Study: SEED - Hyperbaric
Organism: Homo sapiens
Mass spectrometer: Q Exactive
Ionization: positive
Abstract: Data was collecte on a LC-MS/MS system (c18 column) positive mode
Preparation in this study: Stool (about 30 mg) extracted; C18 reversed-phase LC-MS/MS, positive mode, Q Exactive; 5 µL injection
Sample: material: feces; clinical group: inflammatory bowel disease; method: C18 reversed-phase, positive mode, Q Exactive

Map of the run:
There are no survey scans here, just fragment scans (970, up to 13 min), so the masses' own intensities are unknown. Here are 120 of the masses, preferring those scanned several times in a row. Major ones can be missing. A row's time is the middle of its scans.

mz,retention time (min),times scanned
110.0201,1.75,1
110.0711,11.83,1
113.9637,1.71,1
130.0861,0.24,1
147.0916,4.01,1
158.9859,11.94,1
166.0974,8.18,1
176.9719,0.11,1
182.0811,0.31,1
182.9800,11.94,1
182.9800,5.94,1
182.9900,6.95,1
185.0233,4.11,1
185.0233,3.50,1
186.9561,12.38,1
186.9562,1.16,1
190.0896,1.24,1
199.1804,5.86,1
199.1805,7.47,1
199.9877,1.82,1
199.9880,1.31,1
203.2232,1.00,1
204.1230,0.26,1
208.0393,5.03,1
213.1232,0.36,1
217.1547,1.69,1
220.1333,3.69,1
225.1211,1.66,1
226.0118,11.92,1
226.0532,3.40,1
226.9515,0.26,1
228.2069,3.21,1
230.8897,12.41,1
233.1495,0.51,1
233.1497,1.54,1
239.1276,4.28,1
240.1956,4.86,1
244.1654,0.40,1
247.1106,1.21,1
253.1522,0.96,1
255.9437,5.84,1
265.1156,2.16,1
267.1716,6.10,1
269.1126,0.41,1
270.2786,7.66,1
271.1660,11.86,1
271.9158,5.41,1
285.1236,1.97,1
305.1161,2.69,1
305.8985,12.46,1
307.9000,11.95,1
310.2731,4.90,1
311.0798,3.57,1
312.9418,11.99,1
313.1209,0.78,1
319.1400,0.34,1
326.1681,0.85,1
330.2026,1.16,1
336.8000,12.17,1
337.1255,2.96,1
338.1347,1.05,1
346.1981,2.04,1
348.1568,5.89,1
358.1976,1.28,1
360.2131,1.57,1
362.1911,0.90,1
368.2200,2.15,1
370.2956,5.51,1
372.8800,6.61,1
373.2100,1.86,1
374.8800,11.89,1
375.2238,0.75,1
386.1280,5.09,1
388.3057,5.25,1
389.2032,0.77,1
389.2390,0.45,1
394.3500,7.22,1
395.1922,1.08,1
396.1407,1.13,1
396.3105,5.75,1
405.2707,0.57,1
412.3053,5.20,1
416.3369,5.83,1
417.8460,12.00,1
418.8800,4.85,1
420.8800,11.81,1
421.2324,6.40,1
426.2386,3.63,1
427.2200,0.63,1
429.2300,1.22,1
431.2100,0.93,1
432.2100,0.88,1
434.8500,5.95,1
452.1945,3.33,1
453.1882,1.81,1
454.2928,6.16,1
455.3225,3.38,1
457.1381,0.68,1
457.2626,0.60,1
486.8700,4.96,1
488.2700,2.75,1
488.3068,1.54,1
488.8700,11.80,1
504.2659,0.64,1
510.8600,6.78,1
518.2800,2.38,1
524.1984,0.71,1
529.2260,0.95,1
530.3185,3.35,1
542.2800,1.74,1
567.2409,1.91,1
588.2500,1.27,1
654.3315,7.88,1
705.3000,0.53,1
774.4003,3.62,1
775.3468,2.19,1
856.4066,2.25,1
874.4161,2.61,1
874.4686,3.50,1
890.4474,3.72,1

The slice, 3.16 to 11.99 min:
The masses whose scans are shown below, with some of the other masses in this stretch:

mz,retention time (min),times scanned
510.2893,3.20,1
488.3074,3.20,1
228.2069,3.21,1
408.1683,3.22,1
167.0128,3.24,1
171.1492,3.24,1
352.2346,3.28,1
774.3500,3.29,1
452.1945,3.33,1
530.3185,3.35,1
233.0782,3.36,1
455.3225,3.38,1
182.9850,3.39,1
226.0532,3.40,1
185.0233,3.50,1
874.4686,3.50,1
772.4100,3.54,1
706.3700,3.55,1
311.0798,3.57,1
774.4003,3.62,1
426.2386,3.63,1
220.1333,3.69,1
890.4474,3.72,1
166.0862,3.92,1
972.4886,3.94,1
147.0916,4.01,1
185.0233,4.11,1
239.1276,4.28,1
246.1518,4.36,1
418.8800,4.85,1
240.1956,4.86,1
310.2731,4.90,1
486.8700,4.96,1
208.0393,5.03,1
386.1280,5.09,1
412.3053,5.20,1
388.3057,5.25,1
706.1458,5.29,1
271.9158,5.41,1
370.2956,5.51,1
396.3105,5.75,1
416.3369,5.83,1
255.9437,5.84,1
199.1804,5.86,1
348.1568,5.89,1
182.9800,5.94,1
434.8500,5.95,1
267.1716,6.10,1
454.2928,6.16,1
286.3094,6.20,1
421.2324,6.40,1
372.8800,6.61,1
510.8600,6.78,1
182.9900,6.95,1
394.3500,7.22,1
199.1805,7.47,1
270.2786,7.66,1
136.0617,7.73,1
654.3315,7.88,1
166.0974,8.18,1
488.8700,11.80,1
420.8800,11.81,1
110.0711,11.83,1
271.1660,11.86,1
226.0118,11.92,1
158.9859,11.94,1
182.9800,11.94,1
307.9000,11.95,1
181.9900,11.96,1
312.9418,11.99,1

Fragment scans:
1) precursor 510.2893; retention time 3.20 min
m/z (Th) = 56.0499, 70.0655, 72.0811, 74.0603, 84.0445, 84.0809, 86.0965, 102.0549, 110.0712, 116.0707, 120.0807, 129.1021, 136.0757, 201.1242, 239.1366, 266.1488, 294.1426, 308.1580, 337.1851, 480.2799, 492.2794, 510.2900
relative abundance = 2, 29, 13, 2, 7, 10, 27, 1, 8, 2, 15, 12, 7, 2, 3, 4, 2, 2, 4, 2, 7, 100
Formula candidates: C22H41N5NaO7+ 0.35. Mass differences fit H2O to 492.2794. Low-mass fragments fit 136.0757 C8H10NO+, 129.1021 C6H13N2O+, 120.0807 C8H10N+, 116.0707 C5H10NO2+, 110.0712 C5H8N3+, 102.0549 C4H8NO2+, 86.0965 C5H12N+, 84.0809 C5H10N+, 84.0445 C4H6NO+, 74.0603 C3H8NO+, 72.0811 C4H10N+, 70.0655 C4H8N+, 56.0499 C3H6N+. Often a marker: 136.0757 (tyrosine immonium), 120.0807 (phenylalanine immonium), 110.0712 (histidine immonium); isomers are possible.

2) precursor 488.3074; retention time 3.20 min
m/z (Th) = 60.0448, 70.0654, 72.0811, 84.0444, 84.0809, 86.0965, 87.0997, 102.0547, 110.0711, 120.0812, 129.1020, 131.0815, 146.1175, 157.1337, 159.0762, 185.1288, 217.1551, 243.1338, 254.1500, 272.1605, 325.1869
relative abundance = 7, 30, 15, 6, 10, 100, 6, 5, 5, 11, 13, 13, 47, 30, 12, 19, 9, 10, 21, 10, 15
Ion formula probably C22H42N5O7+. Confidence 0.60.
Peak assignments: m/z 60.0448 C2H6NO+; m/z 70.0654 C4H8N+; m/z 72.0811 C4H10N+; m/z 84.0444 C4H6NO+; m/z 84.0809 C5H10N+; m/z 86.0965 C5H12N+; m/z 102.0547 C4H8NO2+; m/z 110.0711 C5H8N3+; m/z 120.0812 C8H10N+; m/z 129.1020 C6H13N2O+; m/z 131.0815 C5H11N2O2+; m/z 146.1175 C7H16NO2+; m/z 157.1337 C8H17N2O+; m/z 159.0762 C6H11N2O3+; m/z 185.1288 C9H17N2O2+; m/z 217.1551 C10H21N2O3+; m/z 243.1338 C11H19N2O4+; m/z 254.1500 C12H20N3O3+; m/z 272.1605 C12H22N3O4+; m/z 325.1869 C15H25N4O4+

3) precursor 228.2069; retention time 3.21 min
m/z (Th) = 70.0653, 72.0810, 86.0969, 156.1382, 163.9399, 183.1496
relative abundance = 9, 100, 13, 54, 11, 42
Ion formula probably C12H26N3O+. Confidence 0.58.
Peak assignments: m/z 70.0653 C4H8N+; m/z 72.0810 C4H10N+; m/z 86.0969 C5H12N+; m/z 156.1382 C9H18NO+; m/z 183.1496 C10H19N2O+

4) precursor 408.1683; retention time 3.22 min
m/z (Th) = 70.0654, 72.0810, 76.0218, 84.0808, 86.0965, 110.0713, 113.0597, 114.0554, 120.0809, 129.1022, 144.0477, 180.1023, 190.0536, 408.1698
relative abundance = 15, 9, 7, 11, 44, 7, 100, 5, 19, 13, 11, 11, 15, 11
Formula candidates: C17H30NO8S+ 0.61. If C17H30NO8S+: assigned product ions: 190.0536 C7H12NO3S+, 180.1023 C10H14NO2+, 144.0477 C6H10NOS+, 120.0809 C8H10N+, 114.0554 C5H8NO2+, 113.0597 C6H9O2+, 86.0965 C5H12N+, 84.0808 C5H10N+, 76.0218 C2H6NS+, 72.0810 C4H10N+, 70.0654 C4H8N+.

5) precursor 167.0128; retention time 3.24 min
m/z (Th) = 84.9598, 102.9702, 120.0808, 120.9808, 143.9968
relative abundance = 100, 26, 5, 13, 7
Reads as inorganic or metal-containing ion. Confidence 0.80.

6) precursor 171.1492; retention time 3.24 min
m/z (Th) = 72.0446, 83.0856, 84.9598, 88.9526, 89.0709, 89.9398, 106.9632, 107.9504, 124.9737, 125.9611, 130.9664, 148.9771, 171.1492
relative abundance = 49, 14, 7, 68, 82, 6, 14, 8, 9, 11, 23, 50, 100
Composition C9H19N2O+; not identified further.

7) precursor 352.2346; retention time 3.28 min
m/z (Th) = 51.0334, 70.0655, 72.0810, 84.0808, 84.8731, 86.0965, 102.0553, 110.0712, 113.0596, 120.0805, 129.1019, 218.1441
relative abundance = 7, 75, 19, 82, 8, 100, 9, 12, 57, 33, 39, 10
Formula candidates: C17H30N5O3+ 0.34. Low-mass fragments fit 129.1019 C6H13N2O+, 120.0805 C8H10N+, 113.0596 C6H9O2+, 110.0712 C5H8N3+, 102.0553 C4H8NO2+, 86.0965 C5H12N+, 84.0808 C5H10N+, 72.0810 C4H10N+, 70.0655 C4H8N+. Often a marker: 120.0805 (phenylalanine immonium), 86.0965 (leucine or isoleucine immonium), 84.0808 (lysine or pipecolate immonium); isomers are possible.

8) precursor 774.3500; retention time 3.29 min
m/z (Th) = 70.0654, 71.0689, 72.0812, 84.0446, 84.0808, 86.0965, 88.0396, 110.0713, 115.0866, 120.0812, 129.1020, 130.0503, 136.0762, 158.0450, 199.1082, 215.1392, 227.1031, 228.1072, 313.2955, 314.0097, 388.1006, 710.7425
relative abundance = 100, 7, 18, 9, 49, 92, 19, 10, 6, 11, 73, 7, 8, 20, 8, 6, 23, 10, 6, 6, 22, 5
Likely formula C32H51N7O15 ([M+H]+, ion C32H52N7O15+). A better scan would help confirm this. Confidence 0.80.
Peak assignments: m/z 70.0654 C4H8N+; m/z 72.0812 C4H10N+; m/z 84.0446 C4H6NO+; m/z 84.0808 C5H10N+; m/z 86.0965 C5H12N+; m/z 88.0396 C3H6NO2+; m/z 110.0713 C5H8N3+; m/z 115.0866 C5H11N2O+; m/z 120.0812 C8H10N+; m/z 129.1020 C6H13N2O+; m/z 130.0503 C5H8NO3+; m/z 136.0762 C8H10NO+; m/z 158.0450 C6H8NO4+; m/z 199.1082 C9H15N2O3+; m/z 215.1392 C10H19N2O3+; m/z 313.2955 C17H37N4O+; m/z 314.0097 C6H8N3O12+; m/z 388.1006 C15H14N7O6+

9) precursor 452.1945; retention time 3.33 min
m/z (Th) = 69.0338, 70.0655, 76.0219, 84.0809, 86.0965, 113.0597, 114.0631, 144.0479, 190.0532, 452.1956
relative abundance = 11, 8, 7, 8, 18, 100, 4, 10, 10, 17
Formula candidates: C19H34NO9S+ 0.59. If C19H34NO9S+: assigned ions: 190.0532 C7H12NO3S+, 144.0479 C6H10NOS+, 113.0597 C6H9O2+, 86.0965 C5H12N+, 84.0809 C5H10N+, 76.0219 C2H6NS+, 70.0655 C4H8N+, 69.0338 C4H5O+.

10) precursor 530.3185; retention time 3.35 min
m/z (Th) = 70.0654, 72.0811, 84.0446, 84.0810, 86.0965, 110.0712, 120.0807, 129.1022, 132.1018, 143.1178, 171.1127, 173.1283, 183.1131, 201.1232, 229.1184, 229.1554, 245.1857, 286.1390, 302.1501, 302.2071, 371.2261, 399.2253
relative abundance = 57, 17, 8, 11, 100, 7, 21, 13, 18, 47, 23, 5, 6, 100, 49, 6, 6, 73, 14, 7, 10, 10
Tentatively CCC(C)C(N)C(=O)NCC(=O)NC(CC(=O)O)C(=O)NC(CC(C)C)C(=O)NC(C(=O)O)C(C)CC or a related isomer (C24H43N5O8, [M+H]+). A better scan would help confirm this. Confidence 0.50.
Peak assignments: m/z 70.0654 C4H8N+; m/z 72.0811 C4H10N+; m/z 84.0446 C4H6NO+; m/z 84.0810 C5H10N+; m/z 86.0965 C5H12N+; m/z 110.0712 C5H8N3+; m/z 120.0807 C8H10N+; m/z 129.1022 C6H13N2O+; m/z 132.1018 C6H14NO2+; m/z 143.1178 C7H15N2O+; m/z 171.1127 C8H15N2O2+; m/z 173.1283 C8H17N2O2+; m/z 183.1131 C9H15N2O2+; m/z 201.1232 C9H17N2O3+; m/z 229.1184 C10H17N2O4+; m/z 229.1554 C11H21N2O3+; m/z 245.1857 C12H25N2O3+; m/z 286.1390 C12H20N3O5+; m/z 302.2071 C14H28N3O4+

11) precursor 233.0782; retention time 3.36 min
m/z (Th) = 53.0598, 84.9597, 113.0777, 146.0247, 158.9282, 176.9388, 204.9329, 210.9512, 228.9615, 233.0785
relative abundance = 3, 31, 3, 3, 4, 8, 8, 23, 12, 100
Ion formula probably C11H14NaO4+.

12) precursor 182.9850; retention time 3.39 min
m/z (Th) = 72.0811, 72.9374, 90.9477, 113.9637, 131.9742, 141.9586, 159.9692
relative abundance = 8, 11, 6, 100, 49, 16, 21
Reads as inorganic or metal-containing ion. Confidence 0.80.

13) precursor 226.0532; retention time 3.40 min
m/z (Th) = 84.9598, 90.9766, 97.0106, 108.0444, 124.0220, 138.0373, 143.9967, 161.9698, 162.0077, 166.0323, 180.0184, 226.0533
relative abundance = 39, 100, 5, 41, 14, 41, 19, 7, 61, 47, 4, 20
Mass differences fit C2H4O2 to 166.0323. Low-mass fragments fit 108.0444 C6H6NO+.

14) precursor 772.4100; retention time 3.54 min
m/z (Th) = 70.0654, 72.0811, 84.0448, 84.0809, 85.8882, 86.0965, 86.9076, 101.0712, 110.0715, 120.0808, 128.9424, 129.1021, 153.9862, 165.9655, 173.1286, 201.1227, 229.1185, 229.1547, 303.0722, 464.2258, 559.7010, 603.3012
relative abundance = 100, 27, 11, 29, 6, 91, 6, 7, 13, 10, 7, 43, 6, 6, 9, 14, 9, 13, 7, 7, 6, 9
Low-mass fragments fit 173.1286 C8H17N2O2+, 129.1021 C6H13N2O+, 120.0808 C8H10N+, 110.0715 C5H8N3+, 101.0712 C4H9N2O+, 86.0965 C5H12N+, 84.0809 C5H10N+, 84.0448 C4H6NO+, 72.0811 C4H10N+, 70.0654 C4H8N+. Often a marker: 86.0965 (leucine or isoleucine immonium), 84.0809 (lysine or pipecolate immonium), 70.0654 (proline immonium); isomers are possible.

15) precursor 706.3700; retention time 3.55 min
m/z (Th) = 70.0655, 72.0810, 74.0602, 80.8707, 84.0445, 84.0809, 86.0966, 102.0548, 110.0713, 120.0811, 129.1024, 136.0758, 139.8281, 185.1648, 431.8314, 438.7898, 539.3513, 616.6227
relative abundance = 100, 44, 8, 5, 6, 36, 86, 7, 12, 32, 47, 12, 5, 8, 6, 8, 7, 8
Formula candidates: C39H52N3O9+ 0.10. Low-mass fragments fit 136.0758 C8H10NO+, 129.1024 C6H13N2O+, 120.0811 C8H10N+, 110.0713 C5H8N3+, 102.0548 C4H8NO2+, 86.0966 C5H12N+, 84.0809 C5H10N+, 84.0445 C4H6NO+, 74.0602 C3H8NO+, 72.0810 C4H10N+, 70.0655 C4H8N+. Often a marker: 120.0811 (phenylalanine immonium), 86.0966 (leucine or isoleucine immonium), 84.0809 (lysine or pipecolate immonium); isomers are possible.

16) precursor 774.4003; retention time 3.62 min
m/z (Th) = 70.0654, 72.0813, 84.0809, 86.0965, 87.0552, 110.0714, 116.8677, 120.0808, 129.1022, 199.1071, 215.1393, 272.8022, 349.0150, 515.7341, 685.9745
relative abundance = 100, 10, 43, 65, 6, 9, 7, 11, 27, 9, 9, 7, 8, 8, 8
Low-mass fragments fit 129.1022 C6H13N2O+, 120.0808 C8H10N+, 110.0714 C5H8N3+, 87.0552 C3H7N2O+, 86.0965 C5H12N+, 84.0809 C5H10N+, 72.0813 C4H10N+, 70.0654 C4H8N+. Often a marker: 86.0965 (leucine or isoleucine immonium), 84.0809 (lysine or pipecolate immonium), 70.0654 (proline immonium); isomers are possible.

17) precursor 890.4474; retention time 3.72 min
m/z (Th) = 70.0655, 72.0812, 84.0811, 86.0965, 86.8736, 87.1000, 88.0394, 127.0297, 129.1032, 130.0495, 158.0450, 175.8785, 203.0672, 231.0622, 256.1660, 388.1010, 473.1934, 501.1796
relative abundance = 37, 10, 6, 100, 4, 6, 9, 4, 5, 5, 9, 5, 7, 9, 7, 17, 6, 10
Ion formula probably C37H64N9O16+. Confidence 0.69.
Peak assignments: m/z 70.0655 C4H8N+; m/z 72.0812 C4H10N+; m/z 84.0811 C5H10N+; m/z 86.0965 C5H12N+; m/z 88.0394 C3H6NO2+; m/z 129.1032 C6H13N2O+; m/z 130.0495 C5H8NO3+; m/z 158.0450 C6H8NO4+; m/z 256.1660 C12H22N3O3+; m/z 501.1796 C15H29N6O13+

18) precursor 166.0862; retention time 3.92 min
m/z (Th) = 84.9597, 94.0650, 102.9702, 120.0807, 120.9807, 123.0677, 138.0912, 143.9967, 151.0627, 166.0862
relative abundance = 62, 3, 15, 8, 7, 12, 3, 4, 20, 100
Likely formula C9H11NO2 ([M+H]+, ion C9H12NO2+).

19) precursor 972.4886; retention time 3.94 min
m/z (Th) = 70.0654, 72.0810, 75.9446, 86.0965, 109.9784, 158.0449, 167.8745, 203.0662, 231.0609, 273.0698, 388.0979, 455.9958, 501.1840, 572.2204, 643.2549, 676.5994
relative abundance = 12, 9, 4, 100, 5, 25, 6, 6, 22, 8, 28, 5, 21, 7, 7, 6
Low-mass fragments fit 158.0449 C6H8NO4+, 86.0965 C5H12N+, 72.0810 C4H10N+, 70.0654 C4H8N+. Often a marker: 86.0965 (leucine or isoleucine immonium); isomers are possible.

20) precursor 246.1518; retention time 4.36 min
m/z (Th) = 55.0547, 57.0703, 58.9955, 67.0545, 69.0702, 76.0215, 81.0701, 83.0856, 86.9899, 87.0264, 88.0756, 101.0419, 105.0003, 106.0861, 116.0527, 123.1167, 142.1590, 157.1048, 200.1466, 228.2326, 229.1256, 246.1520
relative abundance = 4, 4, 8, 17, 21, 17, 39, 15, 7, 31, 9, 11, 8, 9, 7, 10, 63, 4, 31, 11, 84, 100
Tentatively 2-octyl-1,3-thiazolidine-4-carboxylic acid, CCCCCCCCC1NC(C(=O)O)CS1 (C12H23NO2S, [M+H]+). Confidence 0.70. Likely class: Carboxylic acids and derivatives.
Peak assignments: m/z 55.0547 C4H7+; m/z 57.0703 C4H9+; m/z 58.9955 C2H3S+; m/z 67.0545 C5H7+; m/z 69.0702 C5H9+; m/z 76.0215 C2H6NS+; m/z 81.0701 C6H9+; m/z 83.0856 C6H11+; m/z 86.9899 C3H3OS+; m/z 87.0264 C4H7S+; m/z 88.0756 C4H10NO+; m/z 101.0419 C5H9S+; m/z 105.0003 C3H5O2S+; m/z 106.0861 C4H12NO2+; m/z 116.0527 C5H10NS+; m/z 123.1167 C9H15+; m/z 142.1590 C9H20N+; m/z 157.1048 C9H17S+; m/z 200.1466 C11H22NS+; m/z 229.1256 C12H21O2S+; m/z 246.1520 C12H24NO2S+ (precursor)
Structure candidates for C12H23NO2S [M+H]+, most likely first: 2-octyl-1,3-thiazolidine-4-carboxylic acid, CCCCCCCCC1NC(C(=O)O)CS1 (0.70); none of these (0.30)

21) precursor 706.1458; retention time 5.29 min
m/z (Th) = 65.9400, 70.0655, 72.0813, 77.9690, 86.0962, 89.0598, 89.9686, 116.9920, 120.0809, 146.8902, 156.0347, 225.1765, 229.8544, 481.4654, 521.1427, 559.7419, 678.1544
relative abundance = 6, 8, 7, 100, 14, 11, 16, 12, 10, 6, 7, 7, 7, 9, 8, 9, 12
Low-mass fragments fit 120.0809 C8H10N+, 89.0598 C4H9O2+, 86.0962 C5H12N+, 72.0813 C4H10N+, 70.0655 C4H8N+.

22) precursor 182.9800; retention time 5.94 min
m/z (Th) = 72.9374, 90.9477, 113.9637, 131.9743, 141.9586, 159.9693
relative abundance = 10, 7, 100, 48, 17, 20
Reads as inorganic or metal-containing ion. Confidence 0.80.

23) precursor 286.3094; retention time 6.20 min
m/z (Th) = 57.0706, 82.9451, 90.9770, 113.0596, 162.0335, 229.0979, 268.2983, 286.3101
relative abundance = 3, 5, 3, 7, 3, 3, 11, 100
Ion formula probably C18H40NO+. A better scan would help confirm this.

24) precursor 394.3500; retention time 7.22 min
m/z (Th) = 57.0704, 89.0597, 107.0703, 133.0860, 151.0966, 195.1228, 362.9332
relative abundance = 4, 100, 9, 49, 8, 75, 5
Low-mass fragments fit 151.0966 C6H15O4+, 133.0860 C6H13O3+, 107.0703 C4H11O3+, 89.0597 C4H9O2+. Often a marker: 133.0860 (polyethylene glycol unit), 89.0597 (polyethylene glycol unit); isomers are possible.

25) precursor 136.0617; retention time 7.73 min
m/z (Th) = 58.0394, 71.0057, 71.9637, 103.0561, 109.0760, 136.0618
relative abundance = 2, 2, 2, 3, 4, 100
Ion formula probably C5H6N5+.

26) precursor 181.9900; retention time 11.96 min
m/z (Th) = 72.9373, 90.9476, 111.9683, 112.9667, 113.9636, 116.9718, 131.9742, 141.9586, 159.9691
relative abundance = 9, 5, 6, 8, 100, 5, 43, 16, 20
Reads as inorganic or metal-containing ion. Confidence 0.80.

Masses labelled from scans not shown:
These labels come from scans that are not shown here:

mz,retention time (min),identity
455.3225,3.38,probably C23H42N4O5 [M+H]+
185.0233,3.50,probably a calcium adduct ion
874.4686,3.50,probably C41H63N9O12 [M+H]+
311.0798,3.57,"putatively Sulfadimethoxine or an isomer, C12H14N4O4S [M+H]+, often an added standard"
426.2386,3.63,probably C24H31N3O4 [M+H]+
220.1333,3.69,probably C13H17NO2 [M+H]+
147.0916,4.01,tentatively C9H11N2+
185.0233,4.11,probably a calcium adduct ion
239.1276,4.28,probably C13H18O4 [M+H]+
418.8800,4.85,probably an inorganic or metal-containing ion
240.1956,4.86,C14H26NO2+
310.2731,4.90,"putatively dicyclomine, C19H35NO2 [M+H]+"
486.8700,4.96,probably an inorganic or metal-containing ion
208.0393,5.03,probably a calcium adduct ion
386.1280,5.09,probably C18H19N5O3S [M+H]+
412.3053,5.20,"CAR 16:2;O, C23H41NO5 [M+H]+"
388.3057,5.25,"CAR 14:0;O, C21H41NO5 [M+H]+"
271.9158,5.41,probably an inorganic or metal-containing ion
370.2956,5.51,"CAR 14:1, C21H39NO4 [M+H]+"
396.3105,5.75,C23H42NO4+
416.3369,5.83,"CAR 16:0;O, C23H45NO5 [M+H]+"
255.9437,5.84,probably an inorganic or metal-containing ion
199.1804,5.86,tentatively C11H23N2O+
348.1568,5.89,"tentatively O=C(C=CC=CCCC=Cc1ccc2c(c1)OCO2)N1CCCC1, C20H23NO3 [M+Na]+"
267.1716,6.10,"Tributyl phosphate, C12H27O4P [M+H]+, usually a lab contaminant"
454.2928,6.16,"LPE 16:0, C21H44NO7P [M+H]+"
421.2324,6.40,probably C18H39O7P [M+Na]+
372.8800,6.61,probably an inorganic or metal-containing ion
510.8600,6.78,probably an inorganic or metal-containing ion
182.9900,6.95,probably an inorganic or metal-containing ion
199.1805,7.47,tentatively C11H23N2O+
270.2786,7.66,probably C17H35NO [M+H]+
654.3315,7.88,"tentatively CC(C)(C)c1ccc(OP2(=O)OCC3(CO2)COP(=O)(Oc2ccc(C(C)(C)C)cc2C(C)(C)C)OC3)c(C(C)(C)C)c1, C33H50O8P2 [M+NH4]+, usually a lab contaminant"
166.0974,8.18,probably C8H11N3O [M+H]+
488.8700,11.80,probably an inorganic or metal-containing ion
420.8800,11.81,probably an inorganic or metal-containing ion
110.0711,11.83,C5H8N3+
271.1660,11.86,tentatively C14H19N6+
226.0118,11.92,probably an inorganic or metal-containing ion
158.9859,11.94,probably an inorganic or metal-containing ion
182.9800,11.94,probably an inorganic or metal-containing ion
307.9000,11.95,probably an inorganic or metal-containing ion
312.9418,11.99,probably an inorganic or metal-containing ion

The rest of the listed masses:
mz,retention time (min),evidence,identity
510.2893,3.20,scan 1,not assigned
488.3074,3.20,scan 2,tentatively C22H42N5O7+
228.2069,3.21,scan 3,tentatively C12H26N3O+
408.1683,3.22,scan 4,not assigned
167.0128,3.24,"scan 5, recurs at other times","probably an inorganic or metal-containing ion (perhaps background, or a peak's tail)"
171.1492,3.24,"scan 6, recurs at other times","probably C9H19N2O+ (perhaps background, or a peak's tail)"
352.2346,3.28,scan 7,not assigned
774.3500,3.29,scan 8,probably C32H51N7O15 [M+H]+
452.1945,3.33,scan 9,not assigned
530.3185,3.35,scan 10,"tentatively CCC(C)C(N)C(=O)NCC(=O)NC(CC(=O)O)C(=O)NC(CC(C)C)C(=O)NC(C(=O)O)C(C)CC or an isomer, C24H43N5O8 [M+H]+"
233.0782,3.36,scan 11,tentatively C11H14NaO4+
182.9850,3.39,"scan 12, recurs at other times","probably an inorganic or metal-containing ion (perhaps background, or a peak's tail)"
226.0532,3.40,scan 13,not assigned
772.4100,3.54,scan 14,not assigned
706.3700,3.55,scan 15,not assigned
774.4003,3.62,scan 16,not assigned
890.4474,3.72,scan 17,tentatively C37H64N9O16+
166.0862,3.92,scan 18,probably C9H11NO2 [M+H]+
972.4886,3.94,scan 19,not assigned
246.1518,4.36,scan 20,"tentatively 2-octyl-1,3-thiazolidine-4-carboxylic acid, C12H23NO2S [M+H]+"
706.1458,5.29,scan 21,not assigned
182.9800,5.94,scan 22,probably an inorganic or metal-containing ion
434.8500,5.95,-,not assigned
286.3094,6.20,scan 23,tentatively C18H40NO+
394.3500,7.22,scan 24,not assigned
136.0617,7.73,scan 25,tentatively C5H6N5+
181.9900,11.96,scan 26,probably an inorganic or metal-containing ion